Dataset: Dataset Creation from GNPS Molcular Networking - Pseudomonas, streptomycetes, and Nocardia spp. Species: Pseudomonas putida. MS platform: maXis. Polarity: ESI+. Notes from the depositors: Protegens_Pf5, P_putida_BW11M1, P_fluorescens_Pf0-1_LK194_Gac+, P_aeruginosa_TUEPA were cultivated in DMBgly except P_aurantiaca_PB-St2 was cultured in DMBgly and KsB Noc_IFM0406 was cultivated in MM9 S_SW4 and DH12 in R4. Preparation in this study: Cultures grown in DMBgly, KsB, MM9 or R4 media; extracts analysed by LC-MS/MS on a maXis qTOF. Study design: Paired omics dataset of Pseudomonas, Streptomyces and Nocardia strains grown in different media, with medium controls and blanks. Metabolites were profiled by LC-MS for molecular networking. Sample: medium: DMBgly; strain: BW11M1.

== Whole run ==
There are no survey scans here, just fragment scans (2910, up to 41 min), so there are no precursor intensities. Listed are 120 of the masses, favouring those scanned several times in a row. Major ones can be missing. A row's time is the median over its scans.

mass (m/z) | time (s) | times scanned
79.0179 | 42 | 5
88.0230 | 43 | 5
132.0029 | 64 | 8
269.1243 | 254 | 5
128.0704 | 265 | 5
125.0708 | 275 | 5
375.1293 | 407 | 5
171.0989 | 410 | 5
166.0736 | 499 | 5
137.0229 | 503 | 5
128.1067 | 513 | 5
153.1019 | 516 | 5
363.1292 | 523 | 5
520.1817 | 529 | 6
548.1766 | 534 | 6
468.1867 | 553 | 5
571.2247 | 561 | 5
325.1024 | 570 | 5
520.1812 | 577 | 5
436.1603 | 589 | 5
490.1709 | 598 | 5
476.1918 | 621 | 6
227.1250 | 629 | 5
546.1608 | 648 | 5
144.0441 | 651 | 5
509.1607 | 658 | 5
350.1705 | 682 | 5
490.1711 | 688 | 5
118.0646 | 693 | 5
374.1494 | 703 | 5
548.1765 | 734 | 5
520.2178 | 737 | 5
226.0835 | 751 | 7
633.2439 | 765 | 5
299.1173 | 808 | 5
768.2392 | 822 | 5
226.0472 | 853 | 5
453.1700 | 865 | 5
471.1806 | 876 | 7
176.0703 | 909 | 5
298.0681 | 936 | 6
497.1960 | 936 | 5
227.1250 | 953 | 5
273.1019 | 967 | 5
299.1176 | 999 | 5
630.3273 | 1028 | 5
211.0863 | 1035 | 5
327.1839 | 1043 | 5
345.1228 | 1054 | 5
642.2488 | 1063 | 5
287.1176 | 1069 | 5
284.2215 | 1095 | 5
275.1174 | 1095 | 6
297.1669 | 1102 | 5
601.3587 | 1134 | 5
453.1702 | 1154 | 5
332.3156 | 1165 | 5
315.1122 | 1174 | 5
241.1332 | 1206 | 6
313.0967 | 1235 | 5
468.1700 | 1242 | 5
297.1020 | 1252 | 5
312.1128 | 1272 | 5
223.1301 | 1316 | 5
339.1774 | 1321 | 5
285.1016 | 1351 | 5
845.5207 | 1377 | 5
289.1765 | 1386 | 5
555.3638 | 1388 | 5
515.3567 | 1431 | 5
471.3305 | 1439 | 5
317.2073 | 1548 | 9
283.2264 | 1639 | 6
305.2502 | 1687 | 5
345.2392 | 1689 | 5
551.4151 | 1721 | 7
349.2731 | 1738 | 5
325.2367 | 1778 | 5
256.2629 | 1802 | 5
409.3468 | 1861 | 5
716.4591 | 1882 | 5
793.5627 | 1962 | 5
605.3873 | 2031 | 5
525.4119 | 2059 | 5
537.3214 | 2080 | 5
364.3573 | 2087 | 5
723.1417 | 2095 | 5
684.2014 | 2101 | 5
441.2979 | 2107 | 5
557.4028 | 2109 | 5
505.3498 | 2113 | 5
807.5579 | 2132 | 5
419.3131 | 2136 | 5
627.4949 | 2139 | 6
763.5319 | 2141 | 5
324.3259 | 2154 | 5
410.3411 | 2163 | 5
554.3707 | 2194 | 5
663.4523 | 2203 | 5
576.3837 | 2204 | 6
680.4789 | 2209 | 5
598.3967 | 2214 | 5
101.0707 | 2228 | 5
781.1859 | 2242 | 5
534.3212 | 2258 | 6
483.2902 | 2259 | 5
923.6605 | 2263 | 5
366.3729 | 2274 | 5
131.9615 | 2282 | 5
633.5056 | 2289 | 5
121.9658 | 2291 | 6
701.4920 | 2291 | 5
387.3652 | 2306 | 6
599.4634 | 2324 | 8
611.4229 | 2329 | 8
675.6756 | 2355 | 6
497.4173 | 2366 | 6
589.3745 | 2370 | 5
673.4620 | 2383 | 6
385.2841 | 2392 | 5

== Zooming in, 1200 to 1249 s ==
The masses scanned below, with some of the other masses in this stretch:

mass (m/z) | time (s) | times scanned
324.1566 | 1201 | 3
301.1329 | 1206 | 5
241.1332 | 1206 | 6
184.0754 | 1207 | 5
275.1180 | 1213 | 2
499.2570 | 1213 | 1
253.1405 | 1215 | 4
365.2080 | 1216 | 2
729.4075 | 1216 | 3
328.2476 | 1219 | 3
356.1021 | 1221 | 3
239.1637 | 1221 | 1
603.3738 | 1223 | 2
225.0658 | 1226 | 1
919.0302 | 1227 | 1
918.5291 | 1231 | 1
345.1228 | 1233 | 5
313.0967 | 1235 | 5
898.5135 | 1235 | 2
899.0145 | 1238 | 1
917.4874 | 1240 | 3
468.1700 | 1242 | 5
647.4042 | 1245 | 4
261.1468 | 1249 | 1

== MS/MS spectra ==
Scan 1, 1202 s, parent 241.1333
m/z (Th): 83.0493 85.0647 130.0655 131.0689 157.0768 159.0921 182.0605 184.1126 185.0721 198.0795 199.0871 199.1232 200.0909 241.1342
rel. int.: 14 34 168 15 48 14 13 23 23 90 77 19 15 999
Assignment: [M+H]+ of C15H16N2O; a weak lead is Labradorin 1, CC(C)Cc1ncc(-c2c[nH]c3ccccc23)o1 or something close to it. Estimated probability 0.50.
Ranked candidates for C15H16N2O [M+H]+:
- 0.26 Labradorin 1, CC(C)Cc1ncc(-c2c[nH]c3ccccc23)o1
- 0.74 none of these
Assigned peaks:
- 241.1342 = precursor
- 199.1232 = C13H15N2+
- 199.0871 = C12H11N2O+
- 198.0795 = C12H10N2O+•
- 185.0721 = C11H9N2O+
- 184.1126 = C13H14N+
- 182.0605 = C12H8NO+
- 159.0921 = C10H11N2+
- 157.0768 = C10H9N2+
- 130.0655 = C9H8N+
- 85.0647 = C5H9O+
- 83.0493 = C5H7O+

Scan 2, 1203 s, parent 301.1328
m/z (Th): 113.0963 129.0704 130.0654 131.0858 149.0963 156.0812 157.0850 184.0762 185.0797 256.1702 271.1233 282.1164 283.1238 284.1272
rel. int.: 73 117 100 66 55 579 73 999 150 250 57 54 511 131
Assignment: Formula only (level 4): C20H16N2O, [M+H]+.
Assigned peaks:
- 283.1238 = C20H15N2+
- 271.1233 = C19H15N2+
- 184.0762 = C12H10NO+
- 156.0812 = C11H10N+
- 131.0858 = C10H11+
- 130.0654 = C9H8N+
- 129.0704 = C10H9+

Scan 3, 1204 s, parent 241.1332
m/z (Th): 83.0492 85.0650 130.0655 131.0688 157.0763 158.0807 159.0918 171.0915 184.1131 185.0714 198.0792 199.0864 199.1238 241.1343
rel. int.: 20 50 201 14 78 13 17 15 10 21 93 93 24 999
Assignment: [M+H]+ of C15H16N2O; a weak lead is Labradorin 1, CC(C)Cc1ncc(-c2c[nH]c3ccccc23)o1 or something close to it. Estimated probability 0.50.
Ranked candidates for C15H16N2O [M+H]+:
- 0.26 Labradorin 1, CC(C)Cc1ncc(-c2c[nH]c3ccccc23)o1
- 0.74 none of these
Assigned peaks:
- 241.1343 = precursor
- 199.1238 = C13H15N2+
- 199.0864 = C12H11N2O+
- 198.0792 = C12H10N2O+•
- 185.0714 = C11H9N2O+
- 184.1131 = C13H14N+
- 171.0915 = C11H11N2+
- 159.0918 = C10H11N2+
- 157.0763 = C10H9N2+
- 130.0655 = C9H8N+
- 85.0650 = C5H9O+
- 83.0492 = C5H7O+

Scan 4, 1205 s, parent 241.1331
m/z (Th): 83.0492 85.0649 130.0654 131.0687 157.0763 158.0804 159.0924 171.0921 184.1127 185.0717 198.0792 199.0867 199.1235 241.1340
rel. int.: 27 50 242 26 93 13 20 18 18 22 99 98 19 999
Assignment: [M+H]+ of C15H16N2O; a weak lead is Labradorin 1, CC(C)Cc1ncc(-c2c[nH]c3ccccc23)o1 or something close to it. Estimated probability 0.50.
Ranked candidates for C15H16N2O [M+H]+:
- 0.26 Labradorin 1, CC(C)Cc1ncc(-c2c[nH]c3ccccc23)o1
- 0.74 none of these
Assigned peaks:
- 241.1340 = precursor
- 199.1235 = C13H15N2+
- 199.0867 = C12H11N2O+
- 198.0792 = C12H10N2O+•
- 185.0717 = C11H9N2O+
- 184.1127 = C13H14N+
- 171.0921 = C11H11N2+
- 159.0924 = C10H11N2+
- 157.0763 = C10H9N2+
- 130.0654 = C9H8N+
- 85.0649 = C5H9O+
- 83.0492 = C5H7O+

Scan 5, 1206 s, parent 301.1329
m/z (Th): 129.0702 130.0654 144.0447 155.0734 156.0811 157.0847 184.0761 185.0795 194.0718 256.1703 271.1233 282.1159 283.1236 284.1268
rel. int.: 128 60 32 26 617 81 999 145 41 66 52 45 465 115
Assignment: Mass differences fit H2O to 283.1236. Candidate ion formulas, none certain: C20H17N2O+ 0.89; C17H18FN2O2+ 0.09. The first would be C20H16N2O as [M+H]+. Assuming C20H17N2O+: assigned product ions: 283.1236 C20H15N2+, 271.1233 C19H15N2+, 184.0761 C12H10NO+, 156.0811 C11H10N+, 130.0654 C9H8N+, 129.0702 C10H9+. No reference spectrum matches.

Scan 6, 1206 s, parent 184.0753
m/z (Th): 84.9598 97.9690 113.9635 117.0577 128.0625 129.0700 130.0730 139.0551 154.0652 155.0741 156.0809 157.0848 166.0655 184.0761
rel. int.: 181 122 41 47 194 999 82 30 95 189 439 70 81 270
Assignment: Ion C12H10NO+, likely [M+H]+ of C12H9NO; structure open. Estimated probability 0.94.
Assigned peaks:
- 184.0761 = precursor
- 166.0655 = C12H8N+
- 156.0809 = C11H10N+
- 155.0741 = C11H9N+•
- 154.0652 = C11H8N+
- 129.0700 = C10H9+
- 128.0625 = C10H8+•

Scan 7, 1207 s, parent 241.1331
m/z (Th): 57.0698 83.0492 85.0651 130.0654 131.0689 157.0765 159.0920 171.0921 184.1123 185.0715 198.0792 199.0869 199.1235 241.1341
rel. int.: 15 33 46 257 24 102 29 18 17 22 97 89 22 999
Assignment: [M+H]+ of C15H16N2O; a weak lead is Labradorin 1, CC(C)Cc1ncc(-c2c[nH]c3ccccc23)o1 or something close to it. Estimated probability 0.50.
Ranked candidates for C15H16N2O [M+H]+:
- 0.26 Labradorin 1, CC(C)Cc1ncc(-c2c[nH]c3ccccc23)o1
- 0.74 none of these
Assigned peaks:
- 241.1341 = precursor
- 199.1235 = C13H15N2+
- 199.0869 = C12H11N2O+
- 198.0792 = C12H10N2O+•
- 185.0715 = C11H9N2O+
- 184.1123 = C13H14N+
- 171.0921 = C11H11N2+
- 159.0920 = C10H11N2+
- 157.0765 = C10H9N2+
- 130.0654 = C9H8N+
- 85.0651 = C5H9O+
- 83.0492 = C5H7O+
- 57.0698 = C4H9+

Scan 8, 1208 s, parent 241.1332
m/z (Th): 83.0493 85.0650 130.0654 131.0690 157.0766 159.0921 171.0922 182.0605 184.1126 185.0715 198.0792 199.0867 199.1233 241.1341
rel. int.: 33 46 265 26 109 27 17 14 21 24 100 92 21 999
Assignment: [M+H]+ of C15H16N2O; a weak lead is Labradorin 1, CC(C)Cc1ncc(-c2c[nH]c3ccccc23)o1 or something close to it. Estimated probability 0.50.
Ranked candidates for C15H16N2O [M+H]+:
- 0.26 Labradorin 1, CC(C)Cc1ncc(-c2c[nH]c3ccccc23)o1
- 0.74 none of these
Assigned peaks:
- 241.1341 = precursor
- 199.1233 = C13H15N2+
- 199.0867 = C12H11N2O+
- 198.0792 = C12H10N2O+•
- 185.0715 = C11H9N2O+
- 184.1126 = C13H14N+
- 182.0605 = C12H8NO+
- 171.0922 = C11H11N2+
- 159.0921 = C10H11N2+
- 157.0766 = C10H9N2+
- 130.0654 = C9H8N+
- 85.0650 = C5H9O+
- 83.0493 = C5H7O+

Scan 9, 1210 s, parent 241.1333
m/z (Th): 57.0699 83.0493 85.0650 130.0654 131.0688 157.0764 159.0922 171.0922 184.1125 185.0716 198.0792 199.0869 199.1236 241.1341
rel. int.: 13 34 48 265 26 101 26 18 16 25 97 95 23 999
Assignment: [M+H]+ of C15H16N2O; a weak lead is Labradorin 1, CC(C)Cc1ncc(-c2c[nH]c3ccccc23)o1 or something close to it. Estimated probability 0.50.
Ranked candidates for C15H16N2O [M+H]+:
- 0.26 Labradorin 1, CC(C)Cc1ncc(-c2c[nH]c3ccccc23)o1
- 0.74 none of these
Assigned peaks:
- 241.1341 = precursor
- 199.1236 = C13H15N2+
- 199.0869 = C12H11N2O+
- 198.0792 = C12H10N2O+•
- 185.0716 = C11H9N2O+
- 184.1125 = C13H14N+
- 171.0922 = C11H11N2+
- 159.0922 = C10H11N2+
- 157.0764 = C10H9N2+
- 130.0654 = C9H8N+
- 85.0650 = C5H9O+
- 83.0493 = C5H7O+
- 57.0699 = C4H9+

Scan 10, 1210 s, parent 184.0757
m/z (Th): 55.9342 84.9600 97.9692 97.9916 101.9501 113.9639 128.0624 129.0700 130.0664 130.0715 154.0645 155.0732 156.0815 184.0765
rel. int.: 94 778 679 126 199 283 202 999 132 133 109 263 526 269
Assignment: Ion C12H10NO+, likely [M+H]+ of C12H9NO; structure open.

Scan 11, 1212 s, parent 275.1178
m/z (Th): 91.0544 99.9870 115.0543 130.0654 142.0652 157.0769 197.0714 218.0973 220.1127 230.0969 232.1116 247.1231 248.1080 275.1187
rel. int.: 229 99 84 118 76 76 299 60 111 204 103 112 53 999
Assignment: Composition C18H15N2O+; not identified further. Estimated probability 0.99.
Assigned peaks:
- 275.1187 = precursor
- 248.1080 = C17H14NO+
- 247.1231 = C17H15N2+
- 232.1116 = C17H14N+
- 230.0969 = C17H12N+
- 220.1127 = C16H14N+
- 218.0973 = C16H12N+
- 197.0714 = C12H9N2O+
- 157.0769 = C10H9N2+
- 142.0652 = C10H8N+
- 130.0654 = C9H8N+
- 115.0543 = C9H7+
- 91.0544 = C7H7+

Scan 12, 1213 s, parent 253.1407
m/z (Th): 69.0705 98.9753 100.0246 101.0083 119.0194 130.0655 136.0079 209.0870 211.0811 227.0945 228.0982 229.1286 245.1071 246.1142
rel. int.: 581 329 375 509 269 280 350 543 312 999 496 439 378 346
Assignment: By mass alone: 69.0705 C5H9+. No confident formula. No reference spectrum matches.

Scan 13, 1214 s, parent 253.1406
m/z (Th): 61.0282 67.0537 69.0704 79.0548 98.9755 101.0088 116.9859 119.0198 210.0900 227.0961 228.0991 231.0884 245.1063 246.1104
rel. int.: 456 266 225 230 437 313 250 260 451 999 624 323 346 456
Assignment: By mass alone: 69.0704 C5H9+, 67.0537 C5H7+, 61.0282 C2H5O2+. No confident formula. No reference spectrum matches.

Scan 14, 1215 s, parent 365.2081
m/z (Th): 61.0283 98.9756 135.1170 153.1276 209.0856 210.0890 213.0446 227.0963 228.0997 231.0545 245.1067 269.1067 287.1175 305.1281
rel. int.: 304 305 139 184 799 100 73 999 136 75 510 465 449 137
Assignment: Reads as calcium adduct ion (CaC16H34N2O3Na+). Estimated probability 0.63.

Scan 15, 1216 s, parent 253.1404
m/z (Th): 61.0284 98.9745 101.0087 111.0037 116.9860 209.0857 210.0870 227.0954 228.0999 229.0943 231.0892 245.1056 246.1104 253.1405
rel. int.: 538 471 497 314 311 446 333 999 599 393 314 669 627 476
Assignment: By mass alone: 61.0284 C2H5O2+. No confident formula. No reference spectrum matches.

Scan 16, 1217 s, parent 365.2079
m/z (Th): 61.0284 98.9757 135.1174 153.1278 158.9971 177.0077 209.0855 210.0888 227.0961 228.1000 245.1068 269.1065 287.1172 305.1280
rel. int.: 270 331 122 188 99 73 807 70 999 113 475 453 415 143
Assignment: Reads as calcium adduct ion (CaC16H34N2O3Na+). Estimated probability 0.63.

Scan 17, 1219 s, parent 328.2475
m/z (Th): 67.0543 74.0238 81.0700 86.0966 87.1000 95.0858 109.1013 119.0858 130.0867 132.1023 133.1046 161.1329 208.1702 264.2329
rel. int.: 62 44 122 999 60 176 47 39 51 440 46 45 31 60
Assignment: Ion C18H34NO4+, likely [M+H]+ of C18H33NO4; structure open. Estimated probability 0.94. Likely class: Carboxylic acids and derivatives.
Assigned peaks:
- 264.2329 = C17H30NO+
- 161.1329 = C12H17+
- 132.1023 = C6H14NO2+
- 130.0867 = C6H12NO2+
- 109.1013 = C8H13+
- 95.0858 = C7H11+
- 86.0966 = C5H12N+
- 81.0700 = C6H9+
- 74.0238 = C2H4NO2+
- 67.0543 = C5H7+

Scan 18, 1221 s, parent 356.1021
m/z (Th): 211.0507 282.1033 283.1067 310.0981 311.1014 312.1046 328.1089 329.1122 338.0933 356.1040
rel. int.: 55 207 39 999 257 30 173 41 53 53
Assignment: Ion C21H14N3O3+, likely [M+H]+ of C21H13N3O3; structure open. Estimated probability 0.99.
Ranked candidates for C21H13N3O3 [M+H]+:
- 0.43 Pityriacitrin B, O=C(O)c1cc2c([nH]c3ccccc32)c(C(=O)c2c[nH]c3ccccc23)n1
- 0.10 O=C(O)c1cc2c([nH]c3ccccc32)c(=O)c(-c2c[nH]c3ccccc23)n1
- 0.47 none of these
Assigned peaks:
- 356.1040 = precursor
- 338.0933 = C21H12N3O2+
- 328.1089 = C20H14N3O2+
- 310.0981 = C20H12N3O+
- 282.1033 = C19H12N3+
- 211.0507 = C12H7N2O2+

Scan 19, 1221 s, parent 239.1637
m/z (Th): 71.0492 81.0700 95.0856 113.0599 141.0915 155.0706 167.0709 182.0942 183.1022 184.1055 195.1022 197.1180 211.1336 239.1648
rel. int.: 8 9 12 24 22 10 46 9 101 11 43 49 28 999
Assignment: Ion C14H23O3+, likely [M+H]+ of C14H22O3; structure open. Estimated probability 1.00. Likely class: Pyrans.
Ranked candidates for C14H22O3 [M+H]+:
- 0.09 3-hexyl-4-hydroxy-6-propylpyran-2-one, CCCCCCc1c(O)cc(CCC)oc1=O (in silico)
- 0.05 CCCCCc1cc(O)c(CCCC)c(=O)o1 (in silico)
- 0.03 3,5-dibutyl-4-hydroxy-6-methylpyran-2-one, CCCCc1c(C)oc(=O)c(CCCC)c1O
- 0.83 none of these
Assigned peaks:
- 239.1648 = precursor
- 211.1336 = C12H19O3+
- 197.1180 = C11H17O3+
- 195.1022 = C11H15O3+
- 183.1022 = C10H15O3+
- 167.0709 = C9H11O3+
- 155.0706 = C8H11O3+
- 141.0915 = C8H13O2+
- 113.0599 = C6H9O2+
- 95.0856 = C7H11+
- 81.0700 = C6H9+
- 71.0492 = C4H7O+

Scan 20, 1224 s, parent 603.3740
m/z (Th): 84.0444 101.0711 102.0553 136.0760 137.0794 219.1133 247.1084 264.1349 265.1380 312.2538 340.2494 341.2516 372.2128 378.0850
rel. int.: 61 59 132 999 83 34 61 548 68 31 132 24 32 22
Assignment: Best ion formula, uncertain: C32H51N4O7+. Estimated probability 0.86.
Assigned peaks:
- 340.2494 = C19H34NO4+
- 264.1349 = C13H18N3O3+
- 247.1084 = C13H15N2O3+
- 136.0760 = C8H10NO+
- 102.0553 = C4H8NO2+
- 101.0711 = C4H9N2O+
- 84.0444 = C4H6NO+

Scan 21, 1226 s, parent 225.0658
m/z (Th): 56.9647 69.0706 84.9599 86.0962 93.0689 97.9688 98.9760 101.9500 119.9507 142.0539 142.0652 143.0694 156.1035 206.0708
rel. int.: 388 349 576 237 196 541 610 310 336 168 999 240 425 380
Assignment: By mass alone: 142.0652 C10H8N+, 69.0706 C5H9+. No confident formula. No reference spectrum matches.

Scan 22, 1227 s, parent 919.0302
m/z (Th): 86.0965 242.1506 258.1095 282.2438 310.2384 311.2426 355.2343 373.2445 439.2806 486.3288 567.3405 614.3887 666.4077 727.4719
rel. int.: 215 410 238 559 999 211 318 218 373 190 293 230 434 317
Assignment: By mass alone: 86.0965 C5H12N+. Commonly read as 86.0965 (leucine or isoleucine immonium), though other structures fit. No confident formula. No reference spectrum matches.

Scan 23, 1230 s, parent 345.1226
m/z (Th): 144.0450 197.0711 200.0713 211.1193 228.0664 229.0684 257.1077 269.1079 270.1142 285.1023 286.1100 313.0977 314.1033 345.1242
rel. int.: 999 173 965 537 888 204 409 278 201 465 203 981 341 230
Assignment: Composition C21H17N2O3+; not identified further. Estimated probability 0.96. Likely class: Indoles and derivatives.
Assigned peaks:
- 345.1242 = precursor
- 313.0977 = C20H13N2O2+
- 286.1100 = C19H14N2O+•
- 285.1023 = C19H13N2O+
- 269.1079 = C19H13N2+
- 257.1077 = C18H13N2+
- 228.0664 = C13H10NO3+
- 200.0713 = C12H10NO2+
- 197.0711 = C12H9N2O+
- 144.0450 = C9H6NO+

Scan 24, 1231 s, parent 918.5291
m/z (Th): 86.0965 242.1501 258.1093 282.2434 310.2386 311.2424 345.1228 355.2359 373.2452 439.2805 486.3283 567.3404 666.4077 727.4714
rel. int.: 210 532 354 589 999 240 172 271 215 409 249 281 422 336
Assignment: By mass alone: 86.0965 C5H12N+. Commonly read as 86.0965 (leucine or isoleucine immonium), though other structures fit. No confident formula. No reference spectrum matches.

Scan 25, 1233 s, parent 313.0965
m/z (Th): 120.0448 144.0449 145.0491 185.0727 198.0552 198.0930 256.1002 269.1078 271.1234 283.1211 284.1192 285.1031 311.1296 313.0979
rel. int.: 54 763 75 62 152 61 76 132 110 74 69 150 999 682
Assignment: Mass differences fit CO to 285.1031, CO2 to 269.1078. No confident formula. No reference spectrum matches.

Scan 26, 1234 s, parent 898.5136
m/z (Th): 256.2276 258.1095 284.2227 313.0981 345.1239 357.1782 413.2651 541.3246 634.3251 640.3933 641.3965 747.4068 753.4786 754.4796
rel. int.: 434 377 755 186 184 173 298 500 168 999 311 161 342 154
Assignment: No confident formula. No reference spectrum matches.

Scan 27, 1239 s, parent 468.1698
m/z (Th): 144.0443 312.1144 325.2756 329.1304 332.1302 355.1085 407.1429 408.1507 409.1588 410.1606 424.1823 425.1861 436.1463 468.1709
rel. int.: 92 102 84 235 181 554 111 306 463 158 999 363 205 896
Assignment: Reads as iron adduct ion (FeC18H38NO7S+). Estimated probability 0.69.

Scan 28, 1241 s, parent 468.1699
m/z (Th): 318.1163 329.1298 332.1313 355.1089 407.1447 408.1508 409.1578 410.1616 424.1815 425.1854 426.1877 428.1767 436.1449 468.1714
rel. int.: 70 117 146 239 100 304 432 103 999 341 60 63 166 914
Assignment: Reads as iron adduct ion (FeC18H38NO7S+). Estimated probability 0.69.

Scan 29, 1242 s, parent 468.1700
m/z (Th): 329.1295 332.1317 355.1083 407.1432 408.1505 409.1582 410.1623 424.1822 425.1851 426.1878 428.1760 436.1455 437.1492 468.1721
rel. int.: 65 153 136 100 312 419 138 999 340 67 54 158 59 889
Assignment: Reads as iron adduct ion (FeC18H38NO7S+). Estimated probability 0.69.

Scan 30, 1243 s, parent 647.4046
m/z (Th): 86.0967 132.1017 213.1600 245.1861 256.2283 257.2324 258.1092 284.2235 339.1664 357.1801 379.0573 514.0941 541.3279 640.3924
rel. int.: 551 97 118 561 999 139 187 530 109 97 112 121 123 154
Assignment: By mass alone: 86.0967 C5H12N+. Commonly read as 86.0967 (leucine or isoleucine immonium), though other structures fit. No confident formula. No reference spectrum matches.

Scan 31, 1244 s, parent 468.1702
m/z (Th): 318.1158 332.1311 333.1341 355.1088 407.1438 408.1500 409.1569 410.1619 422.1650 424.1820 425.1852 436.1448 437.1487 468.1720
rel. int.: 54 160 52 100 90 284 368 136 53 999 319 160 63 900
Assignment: Reads as iron adduct ion (FeC18H38NO7S+). Estimated probability 0.69.

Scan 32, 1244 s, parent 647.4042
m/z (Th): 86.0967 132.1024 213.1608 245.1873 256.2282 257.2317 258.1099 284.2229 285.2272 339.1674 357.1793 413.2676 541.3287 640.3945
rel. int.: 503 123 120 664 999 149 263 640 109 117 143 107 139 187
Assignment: By mass alone: 132.1024 C6H14NO2+, 86.0967 C5H12N+. Commonly read as 86.0967 (leucine or isoleucine immonium), though other structures fit. No confident formula. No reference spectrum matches.

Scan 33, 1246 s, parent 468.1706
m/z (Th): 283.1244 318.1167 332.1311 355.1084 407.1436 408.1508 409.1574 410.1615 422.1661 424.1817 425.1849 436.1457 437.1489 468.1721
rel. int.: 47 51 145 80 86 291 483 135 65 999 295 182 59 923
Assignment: Reads as iron adduct ion (FeC18H38NO7S+). Estimated probability 0.69.

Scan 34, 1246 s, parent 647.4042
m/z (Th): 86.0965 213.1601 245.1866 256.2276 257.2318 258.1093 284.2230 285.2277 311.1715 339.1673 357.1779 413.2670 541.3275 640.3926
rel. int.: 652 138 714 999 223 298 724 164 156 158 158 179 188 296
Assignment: By mass alone: 86.0965 C5H12N+. Commonly read as 86.0965 (leucine or isoleucine immonium), though other structures fit. No confident formula. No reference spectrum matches.

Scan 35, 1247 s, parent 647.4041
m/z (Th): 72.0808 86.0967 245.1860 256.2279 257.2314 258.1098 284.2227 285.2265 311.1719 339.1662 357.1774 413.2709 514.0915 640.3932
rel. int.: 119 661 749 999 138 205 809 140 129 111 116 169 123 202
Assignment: By mass alone: 86.0967 C5H12N+, 72.0808 C4H10N+. Commonly read as 86.0967 (leucine or isoleucine immonium), though other structures fit. No confident formula. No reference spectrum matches.

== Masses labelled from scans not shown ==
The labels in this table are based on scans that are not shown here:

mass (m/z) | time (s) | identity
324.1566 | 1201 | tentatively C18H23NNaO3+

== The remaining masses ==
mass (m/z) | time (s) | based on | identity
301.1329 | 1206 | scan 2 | probably C20H16N2O [M+H]+
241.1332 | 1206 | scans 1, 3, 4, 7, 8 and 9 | tentatively Labradorin 1 or an isomer, C15H16N2O [M+H]+
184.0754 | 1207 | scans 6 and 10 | probably C12H9NO [M+H]+
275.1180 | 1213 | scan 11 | C18H15N2O+
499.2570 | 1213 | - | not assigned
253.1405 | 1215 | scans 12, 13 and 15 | not assigned
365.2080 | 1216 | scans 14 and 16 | probably a calcium adduct ion
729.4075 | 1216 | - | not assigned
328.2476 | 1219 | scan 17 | probably C18H33NO4 [M+H]+
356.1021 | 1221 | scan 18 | probably C21H13N3O3 [M+H]+
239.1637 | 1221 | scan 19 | probably C14H22O3 [M+H]+
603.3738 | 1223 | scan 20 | tentatively C32H51N4O7+
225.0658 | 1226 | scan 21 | not assigned
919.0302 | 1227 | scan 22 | not assigned
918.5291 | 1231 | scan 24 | not assigned
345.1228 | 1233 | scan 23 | C21H17N2O3+
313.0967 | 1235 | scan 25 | not assigned
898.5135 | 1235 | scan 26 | not assigned
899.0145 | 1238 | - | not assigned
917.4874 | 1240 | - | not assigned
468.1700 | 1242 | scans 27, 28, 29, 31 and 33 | probably an iron adduct ion
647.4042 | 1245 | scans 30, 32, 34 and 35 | not assigned
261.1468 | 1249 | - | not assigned